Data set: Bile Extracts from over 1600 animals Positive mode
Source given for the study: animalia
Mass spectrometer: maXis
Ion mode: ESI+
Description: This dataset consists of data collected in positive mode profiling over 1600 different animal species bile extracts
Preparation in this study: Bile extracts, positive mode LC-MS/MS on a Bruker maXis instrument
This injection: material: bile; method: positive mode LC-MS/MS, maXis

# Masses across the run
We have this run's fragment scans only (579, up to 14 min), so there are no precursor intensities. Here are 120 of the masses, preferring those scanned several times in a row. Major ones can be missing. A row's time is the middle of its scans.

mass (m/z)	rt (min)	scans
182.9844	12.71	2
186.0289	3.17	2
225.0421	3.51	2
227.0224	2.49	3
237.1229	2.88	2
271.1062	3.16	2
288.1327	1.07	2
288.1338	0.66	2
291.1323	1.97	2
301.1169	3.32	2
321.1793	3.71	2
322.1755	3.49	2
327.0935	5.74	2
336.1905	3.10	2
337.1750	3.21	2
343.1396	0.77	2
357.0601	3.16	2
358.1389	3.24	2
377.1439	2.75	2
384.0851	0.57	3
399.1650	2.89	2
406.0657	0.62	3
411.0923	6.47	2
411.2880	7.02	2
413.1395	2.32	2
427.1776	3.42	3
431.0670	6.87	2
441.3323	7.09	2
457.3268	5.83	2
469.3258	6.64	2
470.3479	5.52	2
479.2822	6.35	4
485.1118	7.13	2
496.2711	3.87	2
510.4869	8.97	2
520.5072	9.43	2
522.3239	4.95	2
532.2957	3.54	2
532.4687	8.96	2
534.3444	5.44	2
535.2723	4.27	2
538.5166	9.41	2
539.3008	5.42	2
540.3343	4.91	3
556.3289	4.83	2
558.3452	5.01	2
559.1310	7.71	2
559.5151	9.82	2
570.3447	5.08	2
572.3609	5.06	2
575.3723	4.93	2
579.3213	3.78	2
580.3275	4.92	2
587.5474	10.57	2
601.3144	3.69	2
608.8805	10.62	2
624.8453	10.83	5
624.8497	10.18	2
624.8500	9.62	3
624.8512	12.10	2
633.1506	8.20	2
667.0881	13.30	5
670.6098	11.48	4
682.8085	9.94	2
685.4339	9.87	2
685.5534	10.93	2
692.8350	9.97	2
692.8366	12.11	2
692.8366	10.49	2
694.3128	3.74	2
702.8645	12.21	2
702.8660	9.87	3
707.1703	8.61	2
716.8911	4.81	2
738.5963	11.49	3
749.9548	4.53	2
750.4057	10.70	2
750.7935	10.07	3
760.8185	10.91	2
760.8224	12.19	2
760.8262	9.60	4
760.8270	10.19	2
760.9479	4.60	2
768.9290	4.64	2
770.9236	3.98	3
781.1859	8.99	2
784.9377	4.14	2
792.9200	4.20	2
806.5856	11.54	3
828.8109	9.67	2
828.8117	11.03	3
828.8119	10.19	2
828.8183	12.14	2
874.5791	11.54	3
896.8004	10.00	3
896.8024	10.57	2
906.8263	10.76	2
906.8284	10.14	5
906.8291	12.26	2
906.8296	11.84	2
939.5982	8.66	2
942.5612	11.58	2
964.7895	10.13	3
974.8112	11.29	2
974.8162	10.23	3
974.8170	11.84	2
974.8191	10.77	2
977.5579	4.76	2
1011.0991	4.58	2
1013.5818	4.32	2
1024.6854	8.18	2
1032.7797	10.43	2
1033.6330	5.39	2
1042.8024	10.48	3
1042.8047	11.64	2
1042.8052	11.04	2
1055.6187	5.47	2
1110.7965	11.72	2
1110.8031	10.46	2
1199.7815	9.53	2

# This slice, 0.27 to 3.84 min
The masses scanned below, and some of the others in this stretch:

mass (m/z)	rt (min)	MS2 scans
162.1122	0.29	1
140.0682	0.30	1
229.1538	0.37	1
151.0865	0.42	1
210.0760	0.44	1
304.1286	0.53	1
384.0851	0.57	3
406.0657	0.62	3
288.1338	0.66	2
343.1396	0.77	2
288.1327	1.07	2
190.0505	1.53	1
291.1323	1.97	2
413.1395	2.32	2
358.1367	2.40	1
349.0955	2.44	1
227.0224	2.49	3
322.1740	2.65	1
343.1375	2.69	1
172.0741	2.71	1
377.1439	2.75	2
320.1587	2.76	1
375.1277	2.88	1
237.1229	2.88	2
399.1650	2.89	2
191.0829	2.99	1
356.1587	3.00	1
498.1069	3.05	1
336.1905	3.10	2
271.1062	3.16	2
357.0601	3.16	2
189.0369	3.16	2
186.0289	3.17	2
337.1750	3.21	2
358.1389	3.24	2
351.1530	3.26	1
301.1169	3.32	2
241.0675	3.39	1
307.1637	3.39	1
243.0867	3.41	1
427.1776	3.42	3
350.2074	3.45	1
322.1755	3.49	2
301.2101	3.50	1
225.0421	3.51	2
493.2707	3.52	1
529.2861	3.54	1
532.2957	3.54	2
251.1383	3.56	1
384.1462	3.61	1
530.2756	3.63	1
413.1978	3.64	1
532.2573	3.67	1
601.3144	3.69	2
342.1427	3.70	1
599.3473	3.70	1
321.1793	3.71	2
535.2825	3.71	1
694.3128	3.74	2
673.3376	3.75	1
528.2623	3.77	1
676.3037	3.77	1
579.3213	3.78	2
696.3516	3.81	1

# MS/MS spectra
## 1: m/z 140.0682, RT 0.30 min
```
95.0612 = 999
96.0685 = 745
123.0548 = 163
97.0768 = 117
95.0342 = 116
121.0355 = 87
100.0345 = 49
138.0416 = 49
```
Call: Small ions: 95.0612 C5H7N2+.

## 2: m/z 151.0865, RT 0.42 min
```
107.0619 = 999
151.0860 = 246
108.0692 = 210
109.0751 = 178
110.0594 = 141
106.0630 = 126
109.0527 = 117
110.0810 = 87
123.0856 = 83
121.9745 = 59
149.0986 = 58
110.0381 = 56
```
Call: C8H11N2O+; most likely C8H10N2O as [M+H]+. No structure assigned.

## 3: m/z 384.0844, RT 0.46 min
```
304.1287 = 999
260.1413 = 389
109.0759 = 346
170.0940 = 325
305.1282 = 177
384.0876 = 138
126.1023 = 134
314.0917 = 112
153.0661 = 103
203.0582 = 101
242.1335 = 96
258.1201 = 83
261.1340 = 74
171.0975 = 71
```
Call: Losses from the precursor: SO3 to 304.1287. Ranked ion formulas (unconfirmed): C16H19FN3O3S2+, score 0.61; C15H18N3O7S+, score 0.35. If right, neutral C16H18FN3O3S2, [M+H]+. If C16H19FN3O3S2+: fragment formulas: 305.1282 C16H18FN2O3+, 304.1287 C16H19FN3S+, 170.0940 C4H13FN3O3+, 126.1023 C6H12N3+.

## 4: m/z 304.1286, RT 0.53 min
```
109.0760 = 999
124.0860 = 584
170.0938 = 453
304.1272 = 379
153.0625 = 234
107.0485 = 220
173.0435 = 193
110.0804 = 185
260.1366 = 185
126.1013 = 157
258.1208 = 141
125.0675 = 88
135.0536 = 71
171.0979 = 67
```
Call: Ion formula C15H18N3O4+; adduct and structure open. Likely class: Carboxylic acids and derivatives.
Peak formulas, by exact mass:
  m/z 107.0485 C7H7O+
  m/z 109.0760 C6H9N2+
  m/z 124.0860 C6H10N3+
  m/z 126.1013 C6H12N3+
  m/z 135.0536 C7H7N2O+
  m/z 258.1208 C14H16N3O2+ (CH2O2 lost)
  m/z 260.1366 C14H18N3O2+ (CO2 lost)
  m/z 304.1272 precursor

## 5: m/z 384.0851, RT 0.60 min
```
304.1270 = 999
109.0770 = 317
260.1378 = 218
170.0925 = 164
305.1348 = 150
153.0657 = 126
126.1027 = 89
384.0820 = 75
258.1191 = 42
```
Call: Losses from the precursor: SO3 to 304.1270. Small ions: 109.0770 C6H9N2+.

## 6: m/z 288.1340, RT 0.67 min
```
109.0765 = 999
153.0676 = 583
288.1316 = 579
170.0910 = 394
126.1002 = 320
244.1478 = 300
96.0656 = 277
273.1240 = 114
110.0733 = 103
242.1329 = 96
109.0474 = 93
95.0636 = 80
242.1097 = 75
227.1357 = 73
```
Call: Small ions: 109.0765 C6H9N2+.

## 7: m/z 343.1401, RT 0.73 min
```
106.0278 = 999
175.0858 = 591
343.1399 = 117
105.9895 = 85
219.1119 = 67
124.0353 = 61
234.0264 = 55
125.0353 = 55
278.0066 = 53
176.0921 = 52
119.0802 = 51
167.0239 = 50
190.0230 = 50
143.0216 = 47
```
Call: [M+H]+ of C17H18N4O4; a weak lead is 2,5-bis(pyridine-3-carbonylamino)pentanoic acid, O=C(NCCCC(NC(=O)c1cccnc1)C(=O)O)c1cccnc1 or something close to it.
Chance of each structure for C17H18N4O4 [M+H]+:
  2,5-bis(pyridine-3-carbonylamino)pentanoic acid, O=C(NCCCC(NC(=O)c1cccnc1)C(=O)O)c1cccnc1 0.47
  none of these 0.53
Peak formulas, by exact mass:
  m/z 106.0278 C6H4NO+
  m/z 119.0802 C4H11N2O2+
  m/z 125.0353 C5H5N2O2+
  m/z 175.0858 C10H11N2O+
  m/z 219.1119 C12H15N2O2+
  m/z 343.1399 precursor

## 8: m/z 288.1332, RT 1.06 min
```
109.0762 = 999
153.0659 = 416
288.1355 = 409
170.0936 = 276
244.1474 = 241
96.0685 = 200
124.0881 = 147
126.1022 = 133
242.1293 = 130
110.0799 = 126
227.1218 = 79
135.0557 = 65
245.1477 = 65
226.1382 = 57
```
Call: Ion formula C15H18N3O3+; adduct and structure open.
Peak formulas, by exact mass:
  m/z 109.0762 C6H9N2+
  m/z 126.1022 C6H12N3+
  m/z 135.0557 C7H7N2O+
  m/z 153.0659 C7H9N2O2+
  m/z 242.1293 C14H16N3O+ (CH2O2 lost)
  m/z 288.1355 precursor

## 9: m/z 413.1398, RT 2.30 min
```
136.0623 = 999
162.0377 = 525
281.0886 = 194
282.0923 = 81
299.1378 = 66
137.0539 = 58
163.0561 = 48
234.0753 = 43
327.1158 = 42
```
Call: [M+H]+ of C15H20N6O8; best candidate, uncertain: N6-Threonylcarbamoyladenosine, CC(O)C(NC(=O)Nc1ncnc2c1ncn2C1OC(CO)C(O)C1O)C(=O)O. A better scan would help confirm this.
Chance of each structure for C15H20N6O8 [M+H]+:
  N6-Threonylcarbamoyladenosine, CC(O)C(NC(=O)Nc1ncnc2c1ncn2C1OC(CO)C(O)C1O)C(=O)O 0.64
  none of these 0.36
Peak formulas, by exact mass:
  m/z 136.0623 C5H6N5+
  m/z 281.0886 C11H13N4O5+

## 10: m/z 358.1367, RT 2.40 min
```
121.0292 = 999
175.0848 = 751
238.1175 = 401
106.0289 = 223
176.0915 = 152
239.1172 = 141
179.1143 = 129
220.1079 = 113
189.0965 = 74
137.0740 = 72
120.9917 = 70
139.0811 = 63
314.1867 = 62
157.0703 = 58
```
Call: C18H20N3O5+; most likely C18H19N3O5 as [M+H]+. No structure assigned.
Peak formulas, by exact mass:
  m/z 106.0289 C6H4NO+
  m/z 121.0292 C7H5O2+
  m/z 175.0848 C10H11N2O+
  m/z 176.0915 C7H14NO4+
  m/z 220.1079 C11H14N3O2+
  m/z 238.1175 C11H16N3O3+
  m/z 239.1172 C15H15N2O+

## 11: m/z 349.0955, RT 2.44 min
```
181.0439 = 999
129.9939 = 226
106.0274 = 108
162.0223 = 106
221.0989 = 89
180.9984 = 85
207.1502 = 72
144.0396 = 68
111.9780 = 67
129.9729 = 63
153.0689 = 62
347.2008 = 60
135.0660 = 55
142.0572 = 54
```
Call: Ranked ion formulas (unconfirmed): C15H17N4O4S+, score 0.45.

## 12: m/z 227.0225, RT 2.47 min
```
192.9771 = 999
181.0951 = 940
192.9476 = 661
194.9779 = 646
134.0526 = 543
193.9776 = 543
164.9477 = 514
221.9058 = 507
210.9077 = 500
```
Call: Likely inorganic or metal-containing ion. A better scan would help confirm this.

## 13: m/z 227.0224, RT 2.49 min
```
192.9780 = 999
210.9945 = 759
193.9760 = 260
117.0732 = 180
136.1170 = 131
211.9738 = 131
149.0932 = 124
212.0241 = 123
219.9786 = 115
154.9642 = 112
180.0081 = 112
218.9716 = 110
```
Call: Likely inorganic or metal-containing ion.

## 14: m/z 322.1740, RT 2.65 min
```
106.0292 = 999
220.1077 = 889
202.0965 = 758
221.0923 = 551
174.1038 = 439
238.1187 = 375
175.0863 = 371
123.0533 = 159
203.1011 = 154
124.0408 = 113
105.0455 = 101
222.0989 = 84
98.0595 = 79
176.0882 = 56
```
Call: C16H24N3O4+; most likely C16H23N3O4 as [M+H]+. No structure assigned. Likely class: Carboxylic acids and derivatives.
Peak formulas, by exact mass:
  m/z 98.0595 C5H8NO+
  m/z 105.0455 C6H5N2+
  m/z 106.0292 C6H4NO+
  m/z 175.0863 C10H11N2O+
  m/z 202.0965 C11H12N3O+
  m/z 220.1077 C11H14N3O2+
  m/z 221.0923 C11H13N2O3+
  m/z 238.1187 C11H16N3O3+ (C5H8O lost)

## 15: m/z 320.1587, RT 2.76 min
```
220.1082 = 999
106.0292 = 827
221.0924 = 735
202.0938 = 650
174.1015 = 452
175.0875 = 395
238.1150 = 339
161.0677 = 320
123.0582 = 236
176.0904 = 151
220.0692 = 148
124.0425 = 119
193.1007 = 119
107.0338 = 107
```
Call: Losses from the precursor: C6H10O4 to 174.1015. Ranked ion formulas (unconfirmed): C16H22N3O4+, score 0.35.

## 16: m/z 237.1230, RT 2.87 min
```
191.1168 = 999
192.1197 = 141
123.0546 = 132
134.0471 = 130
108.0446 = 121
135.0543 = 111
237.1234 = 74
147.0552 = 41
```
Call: C12H17N2O3+; most likely C12H16N2O3 as [M+H]+. No structure assigned.
Chance of each structure for C12H16N2O3 [M+H]+:
  4-methyl-2-(pyridine-3-carbonylamino)pentanoic acid, CC(C)CC(NC(=O)c1cccnc1)C(=O)O 0.25
  3-methyl-2-(pyridine-3-carbonylamino)pentanoic acid, CCC(C)C(NC(=O)c1cccnc1)C(=O)O (in silico) 0.05
  none of these 0.70
Peak formulas, by exact mass:
  m/z 108.0446 C6H6NO+
  m/z 123.0546 C6H7N2O+
  m/z 135.0543 C7H7N2O+
  m/z 147.0552 C8H7N2O+ (C4H10O2 lost)
  m/z 191.1168 C11H15N2O+ (CH2O2 lost)
  m/z 237.1234 precursor

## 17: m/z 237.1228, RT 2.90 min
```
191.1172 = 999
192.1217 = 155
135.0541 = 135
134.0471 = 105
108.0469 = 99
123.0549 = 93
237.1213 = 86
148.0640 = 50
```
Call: C12H17N2O3+; most likely C12H16N2O3 as [M+H]+. No structure assigned. A better scan would help confirm this.
Chance of each structure for C12H16N2O3 [M+H]+:
  4-methyl-2-(pyridine-3-carbonylamino)pentanoic acid, CC(C)CC(NC(=O)c1cccnc1)C(=O)O 0.23
  3-methyl-2-(pyridine-3-carbonylamino)pentanoic acid, CCC(C)C(NC(=O)c1cccnc1)C(=O)O (in silico) 0.04
  none of these 0.73
Peak formulas, by exact mass:
  m/z 123.0549 C6H7N2O+
  m/z 135.0541 C7H7N2O+
  m/z 191.1172 C11H15N2O+ (CH2O2 lost)
  m/z 237.1213 precursor

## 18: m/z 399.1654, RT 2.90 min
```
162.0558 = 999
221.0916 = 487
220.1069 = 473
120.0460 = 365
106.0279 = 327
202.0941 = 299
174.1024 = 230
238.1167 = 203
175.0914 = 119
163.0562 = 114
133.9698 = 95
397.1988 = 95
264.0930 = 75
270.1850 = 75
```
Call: C20H23N4O5+; most likely C20H22N4O5 as [M+H]+. No structure assigned.
Peak formulas, by exact mass:
  m/z 106.0279 C6H4NO+
  m/z 162.0558 C9H8NO2+
  m/z 174.1024 C10H12N3+
  m/z 220.1069 C11H14N3O2+
  m/z 221.0916 C11H13N2O3+
  m/z 238.1167 C11H16N3O3+

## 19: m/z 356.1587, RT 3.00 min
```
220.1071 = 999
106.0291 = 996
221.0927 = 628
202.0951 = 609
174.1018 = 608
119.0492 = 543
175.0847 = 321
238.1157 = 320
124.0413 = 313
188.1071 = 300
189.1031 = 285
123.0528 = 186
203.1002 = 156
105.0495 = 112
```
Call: C19H22N3O4+; most likely C19H21N3O4 as [M+H]+. No structure assigned.
Peak formulas, by exact mass:
  m/z 106.0291 C6H4NO+
  m/z 119.0492 C8H7O+
  m/z 174.1018 C10H12N3+
  m/z 175.0847 C10H11N2O+
  m/z 188.1071 C12H14NO+
  m/z 189.1031 C11H13N2O+
  m/z 220.1071 C11H14N3O2+
  m/z 221.0927 C11H13N2O3+

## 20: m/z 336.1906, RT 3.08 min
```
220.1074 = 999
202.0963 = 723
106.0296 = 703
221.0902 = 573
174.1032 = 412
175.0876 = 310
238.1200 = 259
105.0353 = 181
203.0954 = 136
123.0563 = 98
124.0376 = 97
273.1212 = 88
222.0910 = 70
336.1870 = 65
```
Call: Tentative composition C17H26N3O4+.
Peak formulas, by exact mass:
  m/z 106.0296 C6H4NO+
  m/z 123.0563 C6H7N2O+
  m/z 124.0376 C6H6NO2+
  m/z 174.1032 C10H12N3+
  m/z 175.0876 C10H11N2O+
  m/z 202.0963 C11H12N3O+
  m/z 220.1074 C11H14N3O2+
  m/z 221.0902 C11H13N2O3+
  m/z 273.1212 C15H17N2O3+

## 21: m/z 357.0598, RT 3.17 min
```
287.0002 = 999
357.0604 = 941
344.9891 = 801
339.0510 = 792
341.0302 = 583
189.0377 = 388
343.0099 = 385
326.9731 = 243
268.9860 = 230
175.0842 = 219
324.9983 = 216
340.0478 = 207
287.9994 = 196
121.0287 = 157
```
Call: Losses from the precursor: H2O to 339.0510.

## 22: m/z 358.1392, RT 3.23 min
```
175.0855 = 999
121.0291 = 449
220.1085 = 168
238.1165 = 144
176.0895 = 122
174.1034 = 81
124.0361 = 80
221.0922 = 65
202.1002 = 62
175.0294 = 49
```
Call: Tentative composition C18H20N3O5+. This ion alone may not settle the call.
Peak formulas, by exact mass:
  m/z 121.0291 C7H5O2+
  m/z 175.0855 C10H11N2O+
  m/z 220.1085 C11H14N3O2+
  m/z 221.0922 C11H13N2O3+
  m/z 238.1165 C11H16N3O3+

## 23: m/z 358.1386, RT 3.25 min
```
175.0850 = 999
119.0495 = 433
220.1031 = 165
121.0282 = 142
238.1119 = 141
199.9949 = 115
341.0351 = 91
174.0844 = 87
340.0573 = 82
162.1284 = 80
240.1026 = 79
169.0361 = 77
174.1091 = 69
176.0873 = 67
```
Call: Tentative composition C18H20N3O5+. This ion alone may not settle the call.
Peak formulas, by exact mass:
  m/z 119.0495 C8H7O+
  m/z 121.0282 C7H5O2+
  m/z 162.1284 C11H16N+
  m/z 175.0850 C10H11N2O+
  m/z 240.1026 C15H14NO2+

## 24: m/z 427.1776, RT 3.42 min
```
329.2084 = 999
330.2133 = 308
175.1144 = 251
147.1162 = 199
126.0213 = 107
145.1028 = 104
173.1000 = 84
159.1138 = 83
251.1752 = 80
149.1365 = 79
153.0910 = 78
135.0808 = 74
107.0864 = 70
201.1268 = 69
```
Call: Tentative composition C21H31O7S+.
Peak formulas, by exact mass:
  m/z 107.0864 C8H11+
  m/z 135.0808 C9H11O+
  m/z 145.1028 C8H17S+
  m/z 147.1162 C11H15+
  m/z 153.0910 C9H13O2+
  m/z 173.1000 C9H17OS+
  m/z 175.1144 C9H19OS+
  m/z 201.1268 C14H17O+
  m/z 329.2084 C21H29O3+ (H2O4S lost)

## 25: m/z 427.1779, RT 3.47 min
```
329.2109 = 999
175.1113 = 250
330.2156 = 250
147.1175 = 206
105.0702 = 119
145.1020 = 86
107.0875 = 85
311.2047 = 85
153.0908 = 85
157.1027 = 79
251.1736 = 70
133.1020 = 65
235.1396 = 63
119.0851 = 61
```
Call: C21H31O7S+; most likely C21H30O7S as [M+H]+. No structure assigned. Likely class: Steroids and steroid derivatives.
Peak formulas, by exact mass:
  m/z 105.0702 C8H9+
  m/z 119.0851 C9H11+
  m/z 133.1020 C10H13+
  m/z 145.1020 C11H13+
  m/z 147.1175 C11H15+
  m/z 153.0908 C9H13O2+
  m/z 175.1113 C12H15O+
  m/z 311.2047 C18H31O2S+
  m/z 329.2109 C21H29O3+ (H2O4S lost)

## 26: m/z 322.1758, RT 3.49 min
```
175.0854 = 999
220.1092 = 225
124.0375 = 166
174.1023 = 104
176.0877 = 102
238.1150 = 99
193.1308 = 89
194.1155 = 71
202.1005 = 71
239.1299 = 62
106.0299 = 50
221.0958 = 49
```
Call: Ranked ion formulas (unconfirmed): C16H24N3O4+, score 0.14.

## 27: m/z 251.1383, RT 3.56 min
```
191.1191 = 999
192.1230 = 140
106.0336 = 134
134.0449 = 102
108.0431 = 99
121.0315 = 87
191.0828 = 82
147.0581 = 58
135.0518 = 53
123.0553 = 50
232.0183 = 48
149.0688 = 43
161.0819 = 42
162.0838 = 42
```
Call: C13H19N2O3+; most likely C13H18N2O3 as [M+H]+. No structure assigned.
Chance of each structure for C13H18N2O3 [M+H]+:
  methyl (2R)-4-methyl-2-(pyridine-2-carbonylamino)pentanoate, COC(=O)C(CC(C)C)NC(=O)c1ccccn1 0.29
  methyl 4-methyl-2-(pyridine-3-carbonylamino)pentanoate, COC(=O)C(CC(C)C)NC(=O)c1cccnc1 0.05
  methyl (2S)-2-(pyridine-3-carbonylamino)hexanoate, CCCCC(NC(=O)c1cccnc1)C(=O)OC 0.03
  none of these 0.63
Peak formulas, by exact mass:
  m/z 108.0431 C6H6NO+
  m/z 123.0553 C6H7N2O+
  m/z 191.0828 C10H11N2O2+ (C3H8O lost)
  m/z 191.1191 C11H15N2O+ (C2H4O2 lost)

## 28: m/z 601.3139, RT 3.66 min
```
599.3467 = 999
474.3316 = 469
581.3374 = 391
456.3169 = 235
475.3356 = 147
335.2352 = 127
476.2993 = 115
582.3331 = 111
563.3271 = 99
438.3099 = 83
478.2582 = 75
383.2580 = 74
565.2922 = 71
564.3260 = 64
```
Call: Tentative composition C29H49N2O9S+. A better scan would help confirm this.

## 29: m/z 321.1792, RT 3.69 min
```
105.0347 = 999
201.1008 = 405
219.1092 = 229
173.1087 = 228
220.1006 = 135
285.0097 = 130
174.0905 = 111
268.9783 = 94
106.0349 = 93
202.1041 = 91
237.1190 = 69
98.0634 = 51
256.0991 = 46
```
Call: C17H25N2O4+; most likely C17H24N2O4 as [M+H]+. No structure assigned. A better scan would help confirm this.
Peak formulas, by exact mass:
  m/z 105.0347 C7H5O+
  m/z 173.1087 C11H13N2+
  m/z 174.0905 C11H12NO+
  m/z 201.1008 C12H13N2O+

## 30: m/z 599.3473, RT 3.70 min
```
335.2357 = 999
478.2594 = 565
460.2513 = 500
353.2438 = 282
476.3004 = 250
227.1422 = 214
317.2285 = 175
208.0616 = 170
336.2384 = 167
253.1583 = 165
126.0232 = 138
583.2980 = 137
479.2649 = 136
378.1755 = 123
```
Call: Ranked ion formulas (unconfirmed): C37H47N2O5+, score 0.21.

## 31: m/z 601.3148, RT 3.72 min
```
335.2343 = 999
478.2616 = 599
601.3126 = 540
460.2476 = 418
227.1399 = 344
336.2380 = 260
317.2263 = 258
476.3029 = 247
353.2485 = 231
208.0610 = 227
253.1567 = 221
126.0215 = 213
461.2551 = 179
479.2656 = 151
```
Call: Tentative composition C29H49N2O9S+.
Peak formulas, by exact mass:
  m/z 126.0215 C2H8NO3S+
  m/z 208.0610 C10H10NO4+
  m/z 227.1399 C11H19N2O3+
  m/z 478.2616 C26H40NO5S+
  m/z 601.3126 precursor

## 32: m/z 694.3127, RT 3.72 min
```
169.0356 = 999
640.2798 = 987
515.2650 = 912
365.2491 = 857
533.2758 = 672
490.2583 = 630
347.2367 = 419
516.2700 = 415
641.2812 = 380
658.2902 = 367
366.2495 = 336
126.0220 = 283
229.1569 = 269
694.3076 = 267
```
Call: Losses from the precursor: 2 H2O to 658.2902, 3 H2O to 640.2798. Ranked ion formulas (unconfirmed): C38H49NO9P+, score 0.22.

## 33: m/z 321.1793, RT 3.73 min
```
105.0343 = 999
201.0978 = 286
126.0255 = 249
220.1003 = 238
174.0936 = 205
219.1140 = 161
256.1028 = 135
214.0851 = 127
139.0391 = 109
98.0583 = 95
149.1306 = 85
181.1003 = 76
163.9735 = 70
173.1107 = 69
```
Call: C17H25N2O4+; most likely C17H24N2O4 as [M+H]+. No structure assigned. A better scan would help confirm this.
Peak formulas, by exact mass:
  m/z 105.0343 C7H5O+
  m/z 139.0391 C7H7O3+
  m/z 181.1003 C14H13+
  m/z 219.1140 C12H15N2O2+

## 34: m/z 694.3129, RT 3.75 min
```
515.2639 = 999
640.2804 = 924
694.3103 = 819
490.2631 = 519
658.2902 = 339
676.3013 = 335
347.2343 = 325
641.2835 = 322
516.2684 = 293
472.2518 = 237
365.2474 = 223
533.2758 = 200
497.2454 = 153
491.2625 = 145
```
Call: Losses from the precursor: H2O to 676.3013, 2 H2O to 658.2902, 3 H2O to 640.2804. Ranked ion formulas (unconfirmed): C38H49NO9P+, score 0.20.

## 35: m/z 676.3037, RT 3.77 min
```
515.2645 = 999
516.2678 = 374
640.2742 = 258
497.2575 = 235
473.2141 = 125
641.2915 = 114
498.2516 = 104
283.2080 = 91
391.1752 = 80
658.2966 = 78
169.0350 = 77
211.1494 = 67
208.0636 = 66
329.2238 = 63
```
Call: Unknown.

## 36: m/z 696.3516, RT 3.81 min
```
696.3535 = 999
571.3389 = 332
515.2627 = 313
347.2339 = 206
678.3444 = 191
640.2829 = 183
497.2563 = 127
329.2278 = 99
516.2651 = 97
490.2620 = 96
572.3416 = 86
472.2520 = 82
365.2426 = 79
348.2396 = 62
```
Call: Losses from the precursor: H2O to 678.3444. Ranked ion formulas (unconfirmed): C35H55NO11P+, score 0.22.

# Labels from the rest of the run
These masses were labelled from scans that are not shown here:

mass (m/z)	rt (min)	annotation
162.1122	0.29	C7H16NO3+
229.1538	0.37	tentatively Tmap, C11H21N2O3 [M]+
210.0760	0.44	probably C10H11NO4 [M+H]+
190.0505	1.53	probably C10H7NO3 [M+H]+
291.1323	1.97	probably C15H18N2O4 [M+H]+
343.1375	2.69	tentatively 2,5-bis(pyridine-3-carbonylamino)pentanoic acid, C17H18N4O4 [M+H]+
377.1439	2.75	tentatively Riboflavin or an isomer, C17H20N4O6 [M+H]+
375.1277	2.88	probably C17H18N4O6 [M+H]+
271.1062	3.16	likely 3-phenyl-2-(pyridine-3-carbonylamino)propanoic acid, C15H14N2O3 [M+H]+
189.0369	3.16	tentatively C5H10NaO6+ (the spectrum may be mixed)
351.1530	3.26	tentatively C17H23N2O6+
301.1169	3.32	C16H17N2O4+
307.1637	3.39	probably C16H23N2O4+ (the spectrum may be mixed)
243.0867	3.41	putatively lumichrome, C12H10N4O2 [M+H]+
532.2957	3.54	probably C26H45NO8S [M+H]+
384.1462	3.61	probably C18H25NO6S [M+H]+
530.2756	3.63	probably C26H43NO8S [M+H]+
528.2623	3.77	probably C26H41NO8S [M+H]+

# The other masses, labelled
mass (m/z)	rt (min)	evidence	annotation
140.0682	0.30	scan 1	not assigned
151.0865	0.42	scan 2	probably C8H10N2O [M+H]+
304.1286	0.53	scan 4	C15H18N3O4+
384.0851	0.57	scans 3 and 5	not assigned
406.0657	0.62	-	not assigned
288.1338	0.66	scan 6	not assigned
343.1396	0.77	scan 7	tentatively 2,5-bis(pyridine-3-carbonylamino)pentanoic acid or an isomer, C17H18N4O4 [M+H]+
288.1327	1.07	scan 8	C15H18N3O3+
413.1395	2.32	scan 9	tentatively N6-Threonylcarbamoyladenosine, C15H20N6O8 [M+H]+
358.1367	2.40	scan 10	probably C18H19N3O5 [M+H]+
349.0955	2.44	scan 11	not assigned
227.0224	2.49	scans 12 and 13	probably an inorganic or metal-containing ion
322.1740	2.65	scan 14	probably C16H23N3O4 [M+H]+
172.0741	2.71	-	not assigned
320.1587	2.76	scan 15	not assigned
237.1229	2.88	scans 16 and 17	probably C12H16N2O3 [M+H]+
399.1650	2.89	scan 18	probably C20H22N4O5 [M+H]+
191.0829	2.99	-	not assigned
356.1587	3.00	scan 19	probably C19H21N3O4 [M+H]+
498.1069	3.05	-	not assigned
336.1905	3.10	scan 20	tentatively C17H26N3O4+
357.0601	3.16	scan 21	not assigned
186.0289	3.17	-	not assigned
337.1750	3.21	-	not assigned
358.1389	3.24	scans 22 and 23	tentatively C18H20N3O5+
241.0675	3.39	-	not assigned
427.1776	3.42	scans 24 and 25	probably C21H30O7S [M+H]+
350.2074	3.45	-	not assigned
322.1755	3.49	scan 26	not assigned
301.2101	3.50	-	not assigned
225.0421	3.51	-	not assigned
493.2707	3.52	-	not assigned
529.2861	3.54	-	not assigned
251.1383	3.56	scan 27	probably C13H18N2O3 [M+H]+
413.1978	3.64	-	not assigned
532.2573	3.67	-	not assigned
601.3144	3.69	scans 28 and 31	tentatively C29H49N2O9S+
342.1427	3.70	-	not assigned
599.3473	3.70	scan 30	not assigned
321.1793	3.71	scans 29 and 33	probably C17H24N2O4 [M+H]+
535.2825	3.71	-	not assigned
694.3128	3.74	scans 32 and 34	not assigned
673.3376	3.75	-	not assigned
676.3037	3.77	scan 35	not assigned
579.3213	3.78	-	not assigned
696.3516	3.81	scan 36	not assigned